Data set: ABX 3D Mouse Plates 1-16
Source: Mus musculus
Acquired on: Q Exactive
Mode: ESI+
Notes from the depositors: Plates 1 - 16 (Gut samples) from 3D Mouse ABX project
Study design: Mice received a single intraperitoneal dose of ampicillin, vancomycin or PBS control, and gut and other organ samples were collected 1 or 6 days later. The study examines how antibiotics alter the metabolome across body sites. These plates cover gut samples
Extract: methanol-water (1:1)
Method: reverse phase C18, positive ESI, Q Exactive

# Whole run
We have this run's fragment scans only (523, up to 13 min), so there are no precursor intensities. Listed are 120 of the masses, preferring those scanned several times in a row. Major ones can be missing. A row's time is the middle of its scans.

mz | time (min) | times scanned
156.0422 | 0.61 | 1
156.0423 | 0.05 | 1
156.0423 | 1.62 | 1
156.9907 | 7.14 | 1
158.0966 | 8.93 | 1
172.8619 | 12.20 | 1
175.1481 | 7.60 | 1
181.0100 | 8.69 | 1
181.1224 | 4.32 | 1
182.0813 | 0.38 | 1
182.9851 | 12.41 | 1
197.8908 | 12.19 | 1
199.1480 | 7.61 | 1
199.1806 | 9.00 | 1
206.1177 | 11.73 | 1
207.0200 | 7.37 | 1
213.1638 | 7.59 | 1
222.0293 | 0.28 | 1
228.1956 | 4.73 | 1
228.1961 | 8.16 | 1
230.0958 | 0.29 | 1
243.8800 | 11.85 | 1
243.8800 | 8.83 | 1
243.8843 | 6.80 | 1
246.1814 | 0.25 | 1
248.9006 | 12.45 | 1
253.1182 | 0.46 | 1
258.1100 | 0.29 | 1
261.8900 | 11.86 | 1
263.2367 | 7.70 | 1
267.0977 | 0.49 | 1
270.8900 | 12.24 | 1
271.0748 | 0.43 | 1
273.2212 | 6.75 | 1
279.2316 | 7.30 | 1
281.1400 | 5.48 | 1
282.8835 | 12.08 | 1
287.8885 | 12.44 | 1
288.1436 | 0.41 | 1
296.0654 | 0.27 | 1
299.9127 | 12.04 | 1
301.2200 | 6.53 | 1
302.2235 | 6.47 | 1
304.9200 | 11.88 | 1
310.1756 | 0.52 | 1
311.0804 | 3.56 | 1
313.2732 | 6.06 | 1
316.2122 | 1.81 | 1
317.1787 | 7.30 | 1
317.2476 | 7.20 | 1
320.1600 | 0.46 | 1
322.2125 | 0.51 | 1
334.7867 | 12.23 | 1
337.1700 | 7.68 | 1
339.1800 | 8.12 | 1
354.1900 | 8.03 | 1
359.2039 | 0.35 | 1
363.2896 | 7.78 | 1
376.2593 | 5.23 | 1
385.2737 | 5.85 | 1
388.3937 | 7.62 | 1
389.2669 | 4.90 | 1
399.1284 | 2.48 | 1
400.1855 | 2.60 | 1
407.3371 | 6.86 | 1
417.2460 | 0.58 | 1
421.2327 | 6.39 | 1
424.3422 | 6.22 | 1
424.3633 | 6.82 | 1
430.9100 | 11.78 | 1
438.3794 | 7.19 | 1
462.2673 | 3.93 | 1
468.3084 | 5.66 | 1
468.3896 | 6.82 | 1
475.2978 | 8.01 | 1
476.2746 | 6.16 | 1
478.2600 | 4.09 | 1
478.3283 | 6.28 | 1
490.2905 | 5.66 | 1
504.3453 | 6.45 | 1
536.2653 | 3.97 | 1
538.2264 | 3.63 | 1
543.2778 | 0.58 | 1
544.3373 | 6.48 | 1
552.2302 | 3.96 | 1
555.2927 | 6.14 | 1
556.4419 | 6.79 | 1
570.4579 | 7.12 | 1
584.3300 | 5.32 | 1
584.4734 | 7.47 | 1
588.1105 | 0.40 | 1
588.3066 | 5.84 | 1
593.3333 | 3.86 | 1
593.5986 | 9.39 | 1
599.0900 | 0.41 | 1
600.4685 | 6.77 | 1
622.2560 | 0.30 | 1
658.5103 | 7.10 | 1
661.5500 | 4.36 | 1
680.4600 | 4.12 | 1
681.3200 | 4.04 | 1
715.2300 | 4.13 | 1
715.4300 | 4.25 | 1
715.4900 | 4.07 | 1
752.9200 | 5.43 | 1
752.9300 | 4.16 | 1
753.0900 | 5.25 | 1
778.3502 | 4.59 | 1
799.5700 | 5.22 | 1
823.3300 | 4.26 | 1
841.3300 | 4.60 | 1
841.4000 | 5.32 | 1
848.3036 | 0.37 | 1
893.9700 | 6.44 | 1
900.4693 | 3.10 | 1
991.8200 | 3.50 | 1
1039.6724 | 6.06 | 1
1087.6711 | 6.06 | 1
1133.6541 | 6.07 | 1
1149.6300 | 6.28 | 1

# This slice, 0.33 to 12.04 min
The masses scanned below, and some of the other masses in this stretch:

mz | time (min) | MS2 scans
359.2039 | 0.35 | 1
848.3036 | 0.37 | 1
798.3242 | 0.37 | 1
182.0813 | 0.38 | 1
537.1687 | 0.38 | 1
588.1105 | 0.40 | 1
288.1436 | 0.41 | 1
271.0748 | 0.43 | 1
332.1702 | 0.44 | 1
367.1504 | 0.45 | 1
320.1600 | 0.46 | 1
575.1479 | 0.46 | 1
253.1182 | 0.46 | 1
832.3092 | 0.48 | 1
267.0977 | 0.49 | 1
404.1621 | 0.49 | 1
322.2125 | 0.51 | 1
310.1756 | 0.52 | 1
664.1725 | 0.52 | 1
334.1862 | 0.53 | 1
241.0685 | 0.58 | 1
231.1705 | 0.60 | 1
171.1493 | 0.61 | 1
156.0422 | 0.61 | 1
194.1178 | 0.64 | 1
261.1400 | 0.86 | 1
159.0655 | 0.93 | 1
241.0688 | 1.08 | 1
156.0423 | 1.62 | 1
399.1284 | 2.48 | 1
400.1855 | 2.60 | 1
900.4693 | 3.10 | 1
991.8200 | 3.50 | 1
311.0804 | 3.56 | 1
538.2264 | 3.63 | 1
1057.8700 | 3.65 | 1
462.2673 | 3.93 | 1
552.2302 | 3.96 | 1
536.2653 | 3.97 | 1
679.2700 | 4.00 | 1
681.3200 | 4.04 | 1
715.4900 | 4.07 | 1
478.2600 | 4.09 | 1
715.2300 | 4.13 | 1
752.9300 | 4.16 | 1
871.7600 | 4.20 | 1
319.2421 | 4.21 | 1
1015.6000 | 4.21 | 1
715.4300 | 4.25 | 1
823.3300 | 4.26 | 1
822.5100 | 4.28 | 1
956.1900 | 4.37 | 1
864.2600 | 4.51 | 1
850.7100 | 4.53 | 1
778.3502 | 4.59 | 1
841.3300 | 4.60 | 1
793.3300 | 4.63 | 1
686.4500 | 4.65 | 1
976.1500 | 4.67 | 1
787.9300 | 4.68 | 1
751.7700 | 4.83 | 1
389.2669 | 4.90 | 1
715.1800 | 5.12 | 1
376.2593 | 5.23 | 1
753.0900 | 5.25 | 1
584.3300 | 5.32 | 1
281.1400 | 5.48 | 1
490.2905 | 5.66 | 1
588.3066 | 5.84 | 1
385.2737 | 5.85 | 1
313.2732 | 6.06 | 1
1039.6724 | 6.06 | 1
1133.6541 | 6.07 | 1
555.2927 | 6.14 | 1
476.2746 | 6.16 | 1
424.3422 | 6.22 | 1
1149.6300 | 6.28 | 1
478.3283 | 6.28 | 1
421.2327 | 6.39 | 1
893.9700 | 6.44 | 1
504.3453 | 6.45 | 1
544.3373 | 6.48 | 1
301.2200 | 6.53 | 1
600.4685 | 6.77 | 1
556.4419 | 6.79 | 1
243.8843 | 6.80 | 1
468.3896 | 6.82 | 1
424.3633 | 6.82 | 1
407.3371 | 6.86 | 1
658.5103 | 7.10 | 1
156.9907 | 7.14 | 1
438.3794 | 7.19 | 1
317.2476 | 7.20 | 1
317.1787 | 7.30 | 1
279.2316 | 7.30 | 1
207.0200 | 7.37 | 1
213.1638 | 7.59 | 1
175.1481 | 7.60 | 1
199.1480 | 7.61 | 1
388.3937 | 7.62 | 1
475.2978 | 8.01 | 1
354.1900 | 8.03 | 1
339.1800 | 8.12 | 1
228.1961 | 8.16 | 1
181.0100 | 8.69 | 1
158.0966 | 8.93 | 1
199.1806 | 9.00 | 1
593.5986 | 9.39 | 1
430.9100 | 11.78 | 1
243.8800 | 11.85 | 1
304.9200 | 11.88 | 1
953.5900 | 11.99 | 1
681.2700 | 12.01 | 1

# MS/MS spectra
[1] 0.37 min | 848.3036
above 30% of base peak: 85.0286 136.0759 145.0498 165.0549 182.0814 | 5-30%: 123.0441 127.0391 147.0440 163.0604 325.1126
By mass alone: 163.0604 C6H11O5+, 145.0498 C6H9O4+, 136.0759 C8H10NO+, 127.0391 C6H7O3+, 123.0441 C7H7O2+, 85.0286 C4H5O2+. Possible markers: 136.0759 (tyrosine immonium).

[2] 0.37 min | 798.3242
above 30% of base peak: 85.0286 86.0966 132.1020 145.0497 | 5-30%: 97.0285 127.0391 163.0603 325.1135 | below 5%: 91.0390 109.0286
Ion formula probably C30H56NO23+. Estimated probability 0.72.
Peak formulas, by exact mass:
- 85.0286 C4H5O2+
- 86.0966 C5H12N+
- 91.0390 C3H7O3+
- 97.0285 C5H5O2+
- 109.0286 C6H5O2+
- 127.0391 C6H7O3+
- 132.1020 C6H14NO2+
- 145.0497 C6H9O4+
- 163.0603 C6H11O5+
- 325.1135 C12H21O10+

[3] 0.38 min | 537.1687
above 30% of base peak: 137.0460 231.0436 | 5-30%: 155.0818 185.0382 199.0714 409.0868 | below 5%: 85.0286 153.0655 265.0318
[2M+H]+ of C10H12N4O5, probably Inosine, O=c1nc[nH]c2c1ncn2C1OC(CO)C(O)C1O. Estimated probability 0.82. Class: Purine nucleosides. This ion alone may not settle the call.
Peak formulas, by exact mass:
- 137.0460 C5H5N4O+ from *n1cnc2c(=O)nc[nH]c21
- 155.0818 C7H11N2O2+
- 199.0714 C8H11N2O4+

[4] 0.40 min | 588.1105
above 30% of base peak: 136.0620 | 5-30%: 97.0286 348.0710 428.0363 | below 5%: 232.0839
[M+H]+ of C17H27N5O14P2; probably CCOC1OC(COP(=O)(O)OP(=O)(O)OCC2OC(n3cnc4c(N)ncnc43)C(O)C2O)C(O)C1O or a near isomer. Estimated probability 0.70. Class: Purine nucleotides.
Peak formulas, by exact mass:
- 97.0286 C5H5O2+
- 136.0620 C5H6N5+

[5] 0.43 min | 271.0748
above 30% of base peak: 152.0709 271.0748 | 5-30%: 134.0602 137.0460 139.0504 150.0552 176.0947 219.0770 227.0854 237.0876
Ion formula probably C11H15N2O4S+. Estimated probability 0.62.
Peak formulas, by exact mass:
- 134.0602 C8H8NO+
- 139.0504 C6H7N2O2+
- 150.0552 C8H8NO2+
- 152.0709 C8H10NO2+
- 176.0947 C10H12N2O+•
- 219.0770 C11H11N2O3+
- 227.0854 C10H15N2O2S+ (CO2 lost)
- 237.0876 C11H13N2O4+ (H2S lost)
- 271.0748 precursor
Chance of each structure for C11H14N2O4S [M+H]+:
- Cc1ncc(CO)c(C2NC(C(=O)O)CS2)c1O, p=50%
- none of these, p=50%

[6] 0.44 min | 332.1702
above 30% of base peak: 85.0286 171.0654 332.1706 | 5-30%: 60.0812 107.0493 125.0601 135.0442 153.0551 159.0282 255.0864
Tentatively the lipid CAR 8:2;O3 (C15H25NO7, [M+H]+). Estimated probability 0.51.
Peak formulas, by exact mass:
- 60.0812 C3H10N+
- 85.0286 C4H5O2+
- 107.0493 C7H7O+
- 125.0601 C7H9O2+
- 135.0442 C8H7O2+
- 153.0551 C8H9O3+
- 159.0282 C6H7O5+
- 171.0654 C8H11O4+
- 255.0864 C12H15O6+
- 332.1706 precursor

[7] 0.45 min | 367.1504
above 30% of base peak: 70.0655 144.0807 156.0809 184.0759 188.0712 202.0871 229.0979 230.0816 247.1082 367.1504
Formula candidates: C17H23N2O7+, score 0.67. Assuming C17H23N2O7+: peaks explained: 247.1082 C13H15N2O3+, 230.0816 C13H12NO3+, 229.0979 C13H13N2O2+, 202.0871 C12H12NO2+, 188.0712 C11H10NO2+, 184.0759 C12H10NO+, 156.0809 C11H10N+, 144.0807 C10H10N+, 70.0655 C4H8N+.

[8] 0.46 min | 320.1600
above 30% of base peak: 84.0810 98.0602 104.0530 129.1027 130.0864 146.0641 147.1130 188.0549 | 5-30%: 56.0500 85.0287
Formula candidates: C16H22N3O4+, score 0.37. By mass alone: 147.1130 C6H15N2O2+, 130.0864 C6H12NO2+, 129.1027 C6H13N2O+, 98.0602 C5H8NO+, 85.0287 C4H5O2+, 84.0810 C5H10N+, 56.0500 C3H6N+. Possible markers: 84.0810 (lysine or pipecolate immonium).

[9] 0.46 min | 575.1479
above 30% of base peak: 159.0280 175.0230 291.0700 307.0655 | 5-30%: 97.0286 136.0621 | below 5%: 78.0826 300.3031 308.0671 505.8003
By mass alone: 136.0621 C5H6N5+, 97.0286 C5H5O2+. Possible markers: 136.0621 (protonated adenine).

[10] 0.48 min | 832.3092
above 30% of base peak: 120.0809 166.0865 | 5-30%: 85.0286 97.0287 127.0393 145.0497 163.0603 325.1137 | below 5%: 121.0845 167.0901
Ion formula probably C33H54NO23+. Estimated probability 0.59.
Peak formulas, by exact mass:
- 85.0286 C4H5O2+
- 97.0287 C5H5O2+
- 120.0809 C8H10N+
- 127.0393 C6H7O3+
- 145.0497 C6H9O4+
- 163.0603 C6H11O5+
- 166.0865 C9H12NO2+
- 325.1137 C12H21O10+

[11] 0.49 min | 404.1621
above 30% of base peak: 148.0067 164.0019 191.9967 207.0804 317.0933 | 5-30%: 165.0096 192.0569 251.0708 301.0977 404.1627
No annotation.

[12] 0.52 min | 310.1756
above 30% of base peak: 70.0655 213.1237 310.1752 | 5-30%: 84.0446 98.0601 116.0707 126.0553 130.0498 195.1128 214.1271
[M+H]+ of C15H23N3O4; probably Pro-Pro-Pro, O=C(O)C1CCCN1C(=O)C1CCCN1C(=O)C1CCCN1 or a near isomer. Estimated probability 0.78. Class: Polypeptides.
Peak formulas, by exact mass:
- 70.0655 C4H8N+
- 84.0446 C4H6NO+
- 98.0601 C5H8NO+
- 116.0707 C5H10NO2+
- 126.0553 C6H8NO2+
- 130.0498 C5H8NO3+
- 195.1128 C10H15N2O2+
- 213.1237 C10H17N2O3+ (C5H7NO lost)
- 310.1752 precursor

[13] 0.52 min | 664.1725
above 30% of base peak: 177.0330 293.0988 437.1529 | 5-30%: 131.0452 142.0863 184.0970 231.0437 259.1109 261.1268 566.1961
Precursor loses H3PO4 to 566.1961. By mass alone: 142.0863 C7H12NO2+.

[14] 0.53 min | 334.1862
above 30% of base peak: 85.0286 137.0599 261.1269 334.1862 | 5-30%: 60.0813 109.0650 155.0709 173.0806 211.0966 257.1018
Probably CAR 8:1;O3, C15H27NO7, as [M+H]+. Estimated probability 0.85.
Peak formulas, by exact mass:
- 60.0813 C3H10N+
- 85.0286 C4H5O2+
- 109.0650 C7H9O+
- 137.0599 C8H9O2+
- 155.0709 C8H11O3+
- 173.0806 C8H13O4+
- 257.1018 C12H17O6+
- 334.1862 precursor

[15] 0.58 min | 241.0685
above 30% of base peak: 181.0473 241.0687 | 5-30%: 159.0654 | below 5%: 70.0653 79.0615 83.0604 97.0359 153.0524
[M+Na]+ of C9H14O6; probably triacetin, CC(=O)OCC(COC(C)=O)OC(C)=O or a near isomer. Estimated probability 0.89.
Peak formulas, by exact mass:
- 153.0524 C6H10NaO3+ (C3H4O3 lost)
- 159.0654 C7H11O4+ (C2H3NaO2 lost)
- 181.0473 C7H10NaO4+ (C2H4O2 lost)
- 241.0687 precursor
Chance of each structure for C9H14O6 [M+Na]+:
- triacetin, CC(=O)OCC(COC(C)=O)OC(C)=O, p=39%
- 1,1-diacetyloxypropan-2-yl acetate, CC(=O)OC(C)C(OC(C)=O)OC(C)=O, p=4%
- 3,4-diacetyloxy-2-methylbutanoic acid, CC(=O)OCC(OC(C)=O)C(C)C(=O)O, p=3%
- none of these, p=54%

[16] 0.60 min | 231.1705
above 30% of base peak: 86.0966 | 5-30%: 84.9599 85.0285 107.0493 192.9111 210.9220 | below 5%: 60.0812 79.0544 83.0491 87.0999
Ion formula probably C11H23N2O3+. Estimated probability 0.69. Class: Carboxylic acids and derivatives.
Peak formulas, by exact mass:
- 85.0285 C4H5O2+
- 86.0966 C5H12N+
- 107.0493 C7H7O+
Chance of each structure for C11H22N2O3 [M+H]+:
- Leucylvaline, CC(C)CC(N)C(=O)NC(C(=O)O)C(C)C, p=9%
- H-Ile-Val-OH, CCC(C)C(N)C(=O)NC(C(=O)O)C(C)C, p=9%
- none of these, p=82%

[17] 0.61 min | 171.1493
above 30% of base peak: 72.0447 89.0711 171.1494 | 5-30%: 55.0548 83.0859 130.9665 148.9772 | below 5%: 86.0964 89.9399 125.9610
C9H19N2O+; most likely C9H18N2O as [M+H]+. No structure assigned. Estimated probability 0.89.
Peak formulas, by exact mass:
- 55.0548 C4H7+
- 72.0447 C3H6NO+ (C6H13N lost)
- 83.0859 C6H11+ (C3H8N2O lost)
- 89.0711 C3H9N2O+ (C6H10 lost)
- 171.1494 precursor
Chance of each structure for C9H18N2O [M+H]+:
- 3-Cyclohexyl-1,1-dimethylurea, CN(C)C(=O)NC1CCCCC1, p=28%
- none of these, p=72%

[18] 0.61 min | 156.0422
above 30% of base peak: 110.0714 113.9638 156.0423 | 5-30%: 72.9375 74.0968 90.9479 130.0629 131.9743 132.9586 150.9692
Likely inorganic or metal-containing ion. This scan alone may not settle the call. Estimated probability 0.78.

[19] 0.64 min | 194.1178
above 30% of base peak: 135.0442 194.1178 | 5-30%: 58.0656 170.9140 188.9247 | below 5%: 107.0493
Tentatively (4-carboxyphenyl)methyl-trimethylazanium, C[N+](C)(C)Cc1ccc(C(=O)O)cc1 or a related isomer (C11H16NO2, [M]+). Estimated probability 0.52. Class: Benzene and substituted derivatives.
Peak formulas, by exact mass:
- 58.0656 C3H8N+
- 107.0493 C7H7O+ (C4H9NO lost)
- 135.0442 C8H7O2+ (C3H9N lost)
- 194.1178 precursor
Chance of each structure for C11H16NO2 [M]+:
- (4-carboxyphenyl)methyl-trimethylazanium, C[N+](C)(C)Cc1ccc(C(=O)O)cc1, p=43%
- (3-carboxyphenyl)methyl-trimethylazanium, C[N+](C)(C)Cc1cccc(C(=O)O)c1, p=3%
- none of these, p=54%

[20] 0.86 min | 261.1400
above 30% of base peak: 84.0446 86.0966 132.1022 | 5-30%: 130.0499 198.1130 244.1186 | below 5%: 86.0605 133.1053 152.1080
By mass alone: 132.1022 C6H14NO2+, 86.0966 C5H12N+, 84.0446 C4H6NO+. Possible markers: 86.0966 (leucine or isoleucine immonium), 84.0446 (glutamate or glutamine fragment).

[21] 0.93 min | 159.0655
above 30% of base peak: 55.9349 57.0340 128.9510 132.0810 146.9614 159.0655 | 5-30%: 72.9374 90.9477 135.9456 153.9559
Ion formula probably C7H11O4+. Some main peaks are unassigned, so the spectrum may be mixed.

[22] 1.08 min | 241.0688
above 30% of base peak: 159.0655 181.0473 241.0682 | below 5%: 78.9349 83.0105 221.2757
Tentatively triacetin, CC(=O)OCC(COC(C)=O)OC(C)=O (C9H14O6, [M+Na]+). Estimated probability 0.69. Class: Glycerolipids.
Peak formulas, by exact mass:
- 83.0105 C2H4NaO2+
- 159.0655 C7H11O4+ (C2H3NaO2 lost)
- 181.0473 C7H10NaO4+ (C2H4O2 lost)
- 241.0682 precursor
Chance of each structure for C9H14O6 [M+Na]+:
- triacetin, CC(=O)OCC(COC(C)=O)OC(C)=O, p=69%
- none of these, p=31%

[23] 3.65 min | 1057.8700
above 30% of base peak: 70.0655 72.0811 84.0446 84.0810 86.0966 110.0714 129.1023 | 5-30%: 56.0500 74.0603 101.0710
By mass alone: 129.1023 C6H13N2O+, 110.0714 C5H8N3+, 101.0710 C4H9N2O+, 86.0966 C5H12N+, 84.0810 C5H10N+, 84.0446 C4H6NO+, 74.0603 C3H8NO+, 72.0811 C4H10N+, 70.0655 C4H8N+, 56.0500 C3H6N+. Possible markers: 110.0714 (histidine immonium), 86.0966 (leucine or isoleucine immonium), 84.0810 (lysine or pipecolate immonium).

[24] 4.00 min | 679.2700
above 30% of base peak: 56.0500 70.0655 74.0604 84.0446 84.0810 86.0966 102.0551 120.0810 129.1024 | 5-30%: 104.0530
By mass alone: 129.1024 C6H13N2O+, 120.0810 C8H10N+, 102.0551 C4H8NO2+, 86.0966 C5H12N+, 84.0810 C5H10N+, 84.0446 C4H6NO+, 74.0604 C3H8NO+, 70.0655 C4H8N+, 56.0500 C3H6N+. Possible markers: 120.0810 (phenylalanine immonium), 86.0966 (leucine or isoleucine immonium), 84.0810 (lysine or pipecolate immonium).

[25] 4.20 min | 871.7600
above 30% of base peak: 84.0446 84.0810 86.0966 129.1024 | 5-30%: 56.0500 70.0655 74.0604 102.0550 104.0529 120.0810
By mass alone: 129.1024 C6H13N2O+, 120.0810 C8H10N+, 102.0550 C4H8NO2+, 86.0966 C5H12N+, 84.0810 C5H10N+, 84.0446 C4H6NO+, 74.0604 C3H8NO+, 70.0655 C4H8N+, 56.0500 C3H6N+. Possible markers: 120.0810 (phenylalanine immonium), 86.0966 (leucine or isoleucine immonium), 84.0810 (lysine or pipecolate immonium).

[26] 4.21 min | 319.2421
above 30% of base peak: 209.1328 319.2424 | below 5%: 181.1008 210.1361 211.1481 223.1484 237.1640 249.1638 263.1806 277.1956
Ion formula probably C24H31+. Estimated probability 0.69.
Peak formulas, by exact mass:
- 209.1328 C16H17+
- 211.1481 C16H19+
- 223.1484 C17H19+ (C7H12 lost)
- 237.1640 C18H21+ (C6H10 lost)
- 249.1638 C19H21+ (C5H10 lost)
- 263.1806 C20H23+ (C4H8 lost)
- 277.1956 C21H25+ (C3H6 lost)
- 319.2424 precursor

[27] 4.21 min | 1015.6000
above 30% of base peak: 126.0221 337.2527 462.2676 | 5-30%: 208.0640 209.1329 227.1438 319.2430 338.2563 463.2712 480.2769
Not annotated.

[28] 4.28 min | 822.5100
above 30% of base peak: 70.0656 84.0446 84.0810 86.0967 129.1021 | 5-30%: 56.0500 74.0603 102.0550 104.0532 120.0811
By mass alone: 129.1021 C6H13N2O+, 120.0811 C8H10N+, 102.0550 C4H8NO2+, 86.0967 C5H12N+, 84.0810 C5H10N+, 84.0446 C4H6NO+, 74.0603 C3H8NO+, 70.0656 C4H8N+, 56.0500 C3H6N+. Possible markers: 120.0811 (phenylalanine immonium), 86.0967 (leucine or isoleucine immonium), 84.0810 (lysine or pipecolate immonium).

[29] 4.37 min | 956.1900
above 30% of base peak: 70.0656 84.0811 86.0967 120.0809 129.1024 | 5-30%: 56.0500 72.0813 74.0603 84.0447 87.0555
By mass alone: 129.1024 C6H13N2O+, 120.0809 C8H10N+, 87.0555 C3H7N2O+, 86.0967 C5H12N+, 84.0811 C5H10N+, 84.0447 C4H6NO+, 74.0603 C3H8NO+, 72.0813 C4H10N+, 70.0656 C4H8N+, 56.0500 C3H6N+. Possible markers: 120.0809 (phenylalanine immonium), 86.0967 (leucine or isoleucine immonium), 84.0811 (lysine or pipecolate immonium).

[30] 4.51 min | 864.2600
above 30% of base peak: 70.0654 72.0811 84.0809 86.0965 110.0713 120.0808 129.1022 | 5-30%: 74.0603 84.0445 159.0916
By mass alone: 159.0916 C10H11N2+, 129.1022 C6H13N2O+, 120.0808 C8H10N+, 110.0713 C5H8N3+, 86.0965 C5H12N+, 84.0809 C5H10N+, 84.0445 C4H6NO+, 74.0603 C3H8NO+, 72.0811 C4H10N+, 70.0654 C4H8N+. Possible markers: 120.0808 (phenylalanine immonium), 110.0713 (histidine immonium), 86.0965 (leucine or isoleucine immonium).

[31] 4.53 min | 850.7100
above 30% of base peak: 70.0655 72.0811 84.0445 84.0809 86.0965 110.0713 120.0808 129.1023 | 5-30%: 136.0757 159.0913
By mass alone: 159.0913 C10H11N2+, 136.0757 C8H10NO+, 129.1023 C6H13N2O+, 120.0808 C8H10N+, 110.0713 C5H8N3+, 86.0965 C5H12N+, 84.0809 C5H10N+, 84.0445 C4H6NO+, 72.0811 C4H10N+, 70.0655 C4H8N+. Possible markers: 159.0913 (tryptophan immonium), 136.0757 (tyrosine immonium), 120.0808 (phenylalanine immonium).

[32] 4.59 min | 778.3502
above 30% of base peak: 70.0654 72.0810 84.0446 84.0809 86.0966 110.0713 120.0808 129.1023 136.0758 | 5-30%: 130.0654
By mass alone: 136.0758 C8H10NO+, 130.0654 C9H8N+, 129.1023 C6H13N2O+, 120.0808 C8H10N+, 110.0713 C5H8N3+, 86.0966 C5H12N+, 84.0809 C5H10N+, 84.0446 C4H6NO+, 72.0810 C4H10N+, 70.0654 C4H8N+. Possible markers: 136.0758 (tyrosine immonium), 120.0808 (phenylalanine immonium), 110.0713 (histidine immonium).

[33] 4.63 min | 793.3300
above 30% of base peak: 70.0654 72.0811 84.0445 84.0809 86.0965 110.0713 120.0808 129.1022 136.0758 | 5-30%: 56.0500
By mass alone: 136.0758 C8H10NO+, 129.1022 C6H13N2O+, 120.0808 C8H10N+, 110.0713 C5H8N3+, 86.0965 C5H12N+, 84.0809 C5H10N+, 84.0445 C4H6NO+, 72.0811 C4H10N+, 70.0654 C4H8N+, 56.0500 C3H6N+. Possible markers: 136.0758 (tyrosine immonium), 120.0808 (phenylalanine immonium), 110.0713 (histidine immonium).

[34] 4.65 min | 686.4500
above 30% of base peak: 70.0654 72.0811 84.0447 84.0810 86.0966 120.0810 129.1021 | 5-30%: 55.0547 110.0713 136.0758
By mass alone: 136.0758 C8H10NO+, 129.1021 C6H13N2O+, 120.0810 C8H10N+, 110.0713 C5H8N3+, 86.0966 C5H12N+, 84.0810 C5H10N+, 84.0447 C4H6NO+, 72.0811 C4H10N+, 70.0654 C4H8N+, 55.0547 C4H7+. Possible markers: 136.0758 (tyrosine immonium), 120.0810 (phenylalanine immonium), 110.0713 (histidine immonium).

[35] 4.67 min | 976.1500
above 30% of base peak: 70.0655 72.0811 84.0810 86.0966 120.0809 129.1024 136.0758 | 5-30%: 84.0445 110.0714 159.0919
By mass alone: 159.0919 C10H11N2+, 136.0758 C8H10NO+, 129.1024 C6H13N2O+, 120.0809 C8H10N+, 110.0714 C5H8N3+, 86.0966 C5H12N+, 84.0810 C5H10N+, 84.0445 C4H6NO+, 72.0811 C4H10N+, 70.0655 C4H8N+. Possible markers: 159.0919 (tryptophan immonium), 136.0758 (tyrosine immonium), 120.0809 (phenylalanine immonium).

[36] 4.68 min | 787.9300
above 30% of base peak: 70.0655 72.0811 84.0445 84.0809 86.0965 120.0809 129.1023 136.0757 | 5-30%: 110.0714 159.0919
By mass alone: 159.0919 C10H11N2+, 136.0757 C8H10NO+, 129.1023 C6H13N2O+, 120.0809 C8H10N+, 110.0714 C5H8N3+, 86.0965 C5H12N+, 84.0809 C5H10N+, 84.0445 C4H6NO+, 72.0811 C4H10N+, 70.0655 C4H8N+. Possible markers: 159.0919 (tryptophan immonium), 136.0757 (tyrosine immonium), 120.0809 (phenylalanine immonium).

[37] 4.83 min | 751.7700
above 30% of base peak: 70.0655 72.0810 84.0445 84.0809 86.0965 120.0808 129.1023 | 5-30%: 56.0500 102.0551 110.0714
By mass alone: 129.1023 C6H13N2O+, 120.0808 C8H10N+, 110.0714 C5H8N3+, 102.0551 C4H8NO2+, 86.0965 C5H12N+, 84.0809 C5H10N+, 84.0445 C4H6NO+, 72.0810 C4H10N+, 70.0655 C4H8N+, 56.0500 C3H6N+. Possible markers: 120.0808 (phenylalanine immonium), 110.0714 (histidine immonium), 86.0965 (leucine or isoleucine immonium).

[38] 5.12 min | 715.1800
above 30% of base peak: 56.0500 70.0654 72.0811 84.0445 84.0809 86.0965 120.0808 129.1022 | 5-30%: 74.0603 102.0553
By mass alone: 129.1022 C6H13N2O+, 120.0808 C8H10N+, 102.0553 C4H8NO2+, 86.0965 C5H12N+, 84.0809 C5H10N+, 84.0445 C4H6NO+, 74.0603 C3H8NO+, 72.0811 C4H10N+, 70.0654 C4H8N+, 56.0500 C3H6N+. Possible markers: 120.0808 (phenylalanine immonium), 86.0965 (leucine or isoleucine immonium), 84.0809 (lysine or pipecolate immonium).

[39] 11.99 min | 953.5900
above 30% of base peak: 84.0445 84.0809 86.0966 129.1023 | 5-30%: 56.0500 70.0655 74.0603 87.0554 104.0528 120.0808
By mass alone: 129.1023 C6H13N2O+, 120.0808 C8H10N+, 87.0554 C3H7N2O+, 86.0966 C5H12N+, 84.0809 C5H10N+, 84.0445 C4H6NO+, 74.0603 C3H8NO+, 70.0655 C4H8N+, 56.0500 C3H6N+. Possible markers: 120.0808 (phenylalanine immonium), 86.0966 (leucine or isoleucine immonium), 84.0809 (lysine or pipecolate immonium).

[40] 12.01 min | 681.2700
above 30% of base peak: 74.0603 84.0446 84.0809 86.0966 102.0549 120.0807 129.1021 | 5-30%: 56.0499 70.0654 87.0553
By mass alone: 120.0807 C8H10N+, 102.0549 C4H8NO2+, 87.0553 C3H7N2O+, 86.0966 C5H12N+, 84.0809 C5H10N+, 84.0446 C4H6NO+, 74.0603 C3H8NO+, 70.0654 C4H8N+, 56.0499 C3H6N+. Possible markers: 120.0807 (phenylalanine immonium), 86.0966 (leucine or isoleucine immonium), 84.0809 (lysine or pipecolate immonium).

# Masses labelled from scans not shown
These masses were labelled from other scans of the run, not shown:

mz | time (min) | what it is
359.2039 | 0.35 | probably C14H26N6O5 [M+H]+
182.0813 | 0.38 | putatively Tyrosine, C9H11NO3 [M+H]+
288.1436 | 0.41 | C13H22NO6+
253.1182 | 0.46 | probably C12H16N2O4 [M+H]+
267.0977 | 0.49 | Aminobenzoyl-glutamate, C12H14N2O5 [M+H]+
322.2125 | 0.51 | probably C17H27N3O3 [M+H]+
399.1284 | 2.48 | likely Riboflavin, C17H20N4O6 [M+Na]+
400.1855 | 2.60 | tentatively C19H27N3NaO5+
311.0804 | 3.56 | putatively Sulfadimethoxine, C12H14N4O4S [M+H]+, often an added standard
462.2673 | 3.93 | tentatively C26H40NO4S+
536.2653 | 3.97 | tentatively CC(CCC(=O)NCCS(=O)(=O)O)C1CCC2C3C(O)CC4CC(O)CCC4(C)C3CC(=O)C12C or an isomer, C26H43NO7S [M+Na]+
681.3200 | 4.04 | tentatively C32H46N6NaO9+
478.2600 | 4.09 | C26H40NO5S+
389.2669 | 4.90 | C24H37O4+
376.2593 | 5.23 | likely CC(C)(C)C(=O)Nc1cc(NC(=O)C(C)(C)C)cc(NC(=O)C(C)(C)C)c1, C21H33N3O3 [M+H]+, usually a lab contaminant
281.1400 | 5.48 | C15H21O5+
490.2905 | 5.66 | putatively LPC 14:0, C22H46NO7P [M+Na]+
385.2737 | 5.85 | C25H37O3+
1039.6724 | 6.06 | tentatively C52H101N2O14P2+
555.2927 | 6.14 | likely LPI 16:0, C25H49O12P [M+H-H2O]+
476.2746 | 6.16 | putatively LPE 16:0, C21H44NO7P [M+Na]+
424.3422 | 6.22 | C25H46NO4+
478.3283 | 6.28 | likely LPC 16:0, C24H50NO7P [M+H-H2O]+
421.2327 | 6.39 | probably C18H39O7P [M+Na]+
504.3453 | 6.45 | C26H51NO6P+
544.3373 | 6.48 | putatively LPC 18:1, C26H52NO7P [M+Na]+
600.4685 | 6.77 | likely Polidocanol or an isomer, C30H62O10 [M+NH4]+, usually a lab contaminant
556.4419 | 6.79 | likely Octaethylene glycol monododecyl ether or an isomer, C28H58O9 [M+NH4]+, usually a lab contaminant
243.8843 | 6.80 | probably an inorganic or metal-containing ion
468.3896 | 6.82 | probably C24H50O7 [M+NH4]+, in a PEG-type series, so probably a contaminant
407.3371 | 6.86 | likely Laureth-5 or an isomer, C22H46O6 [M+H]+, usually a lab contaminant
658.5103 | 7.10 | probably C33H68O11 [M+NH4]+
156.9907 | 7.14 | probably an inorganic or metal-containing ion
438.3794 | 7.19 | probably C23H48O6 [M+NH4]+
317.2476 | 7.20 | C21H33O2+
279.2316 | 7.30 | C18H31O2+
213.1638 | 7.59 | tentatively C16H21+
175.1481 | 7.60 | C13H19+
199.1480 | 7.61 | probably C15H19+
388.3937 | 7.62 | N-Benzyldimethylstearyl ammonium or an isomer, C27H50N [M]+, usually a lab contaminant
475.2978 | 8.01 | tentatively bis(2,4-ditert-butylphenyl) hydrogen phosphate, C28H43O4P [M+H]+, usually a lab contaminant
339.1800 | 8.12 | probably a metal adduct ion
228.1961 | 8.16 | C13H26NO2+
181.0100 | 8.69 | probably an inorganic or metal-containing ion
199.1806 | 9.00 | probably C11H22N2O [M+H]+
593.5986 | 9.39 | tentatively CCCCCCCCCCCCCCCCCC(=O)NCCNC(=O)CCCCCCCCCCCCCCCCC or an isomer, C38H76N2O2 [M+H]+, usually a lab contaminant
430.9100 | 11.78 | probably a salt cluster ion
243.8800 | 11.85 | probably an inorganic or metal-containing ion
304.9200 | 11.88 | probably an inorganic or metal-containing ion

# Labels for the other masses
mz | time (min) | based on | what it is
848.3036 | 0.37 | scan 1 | unassigned
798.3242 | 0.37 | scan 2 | tentatively C30H56NO23+
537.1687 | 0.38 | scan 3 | likely Inosine, C10H12N4O5 [2M+H]+
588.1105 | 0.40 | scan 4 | likely CCOC1OC(COP(=O)(O)OP(=O)(O)OCC2OC(n3cnc4c(N)ncnc43)C(O)C2O)C(O)C1O or an isomer, C17H27N5O14P2 [M+H]+
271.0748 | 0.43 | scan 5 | tentatively C11H15N2O4S+
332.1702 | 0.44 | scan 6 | tentatively CAR 8:2;O3, C15H25NO7 [M+H]+
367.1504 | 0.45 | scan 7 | unassigned
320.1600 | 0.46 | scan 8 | unassigned
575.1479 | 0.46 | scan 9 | unassigned
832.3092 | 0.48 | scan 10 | tentatively C33H54NO23+
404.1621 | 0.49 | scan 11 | unassigned
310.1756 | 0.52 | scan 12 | likely Pro-Pro-Pro or an isomer, C15H23N3O4 [M+H]+
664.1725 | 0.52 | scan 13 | unassigned
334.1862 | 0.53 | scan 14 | likely CAR 8:1;O3, C15H27NO7 [M+H]+
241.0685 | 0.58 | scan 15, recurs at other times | likely triacetin or an isomer, C9H14O6 [M+Na]+ (perhaps background, or a peak's tail)
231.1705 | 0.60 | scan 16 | tentatively C11H23N2O3+
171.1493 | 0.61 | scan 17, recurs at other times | probably C9H18N2O [M+H]+ (perhaps background, or a peak's tail)
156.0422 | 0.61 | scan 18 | probably an inorganic or metal-containing ion
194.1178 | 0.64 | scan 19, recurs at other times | tentatively (4-carboxyphenyl)methyl-trimethylazanium or an isomer, C11H16NO2 [M]+, usually a lab contaminant (perhaps background, or a peak's tail)
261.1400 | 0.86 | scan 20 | unassigned
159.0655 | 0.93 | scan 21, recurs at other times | tentatively C7H11O4+ (the spectrum may be mixed) (perhaps background, or a peak's tail)
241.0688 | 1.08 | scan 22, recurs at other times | tentatively triacetin, C9H14O6 [M+Na]+ (perhaps background, or a peak's tail)
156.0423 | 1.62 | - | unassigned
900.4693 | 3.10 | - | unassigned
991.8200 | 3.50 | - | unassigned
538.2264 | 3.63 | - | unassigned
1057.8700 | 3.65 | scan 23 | unassigned
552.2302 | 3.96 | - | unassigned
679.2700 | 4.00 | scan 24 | unassigned
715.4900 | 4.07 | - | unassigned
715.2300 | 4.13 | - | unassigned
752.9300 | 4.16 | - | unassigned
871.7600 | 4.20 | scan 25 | unassigned
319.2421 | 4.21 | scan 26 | tentatively C24H31+
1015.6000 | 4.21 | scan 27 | unassigned
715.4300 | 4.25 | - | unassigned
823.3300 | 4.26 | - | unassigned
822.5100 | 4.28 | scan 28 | unassigned
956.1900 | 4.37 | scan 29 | unassigned
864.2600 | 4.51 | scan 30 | unassigned
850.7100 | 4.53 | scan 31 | unassigned
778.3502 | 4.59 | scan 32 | unassigned
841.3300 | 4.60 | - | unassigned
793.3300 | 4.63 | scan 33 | unassigned
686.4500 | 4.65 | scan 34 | unassigned
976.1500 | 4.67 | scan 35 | unassigned
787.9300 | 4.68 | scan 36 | unassigned
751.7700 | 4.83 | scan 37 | unassigned
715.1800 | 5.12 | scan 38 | unassigned
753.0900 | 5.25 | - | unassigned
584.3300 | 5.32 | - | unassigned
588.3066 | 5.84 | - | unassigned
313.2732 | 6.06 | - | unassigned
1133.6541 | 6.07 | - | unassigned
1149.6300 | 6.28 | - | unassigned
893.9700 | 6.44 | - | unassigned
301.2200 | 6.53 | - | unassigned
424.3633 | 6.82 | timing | probably [M+NH4]+ of the molecule that gives 407.3371 (likely Laureth-5 or an isomer), usually a lab contaminant
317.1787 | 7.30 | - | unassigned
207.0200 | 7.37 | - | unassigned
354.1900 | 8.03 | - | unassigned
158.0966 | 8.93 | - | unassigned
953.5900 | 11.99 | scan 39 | unassigned
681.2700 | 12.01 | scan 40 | unassigned

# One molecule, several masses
- At 6.86 min, 2 masses probably come from one molecule, likely Laureth-5 or an isomer (C22H46O6), usually a lab contaminant: 407.3371 [M+H]+ and 424.3633 [M+NH4]+.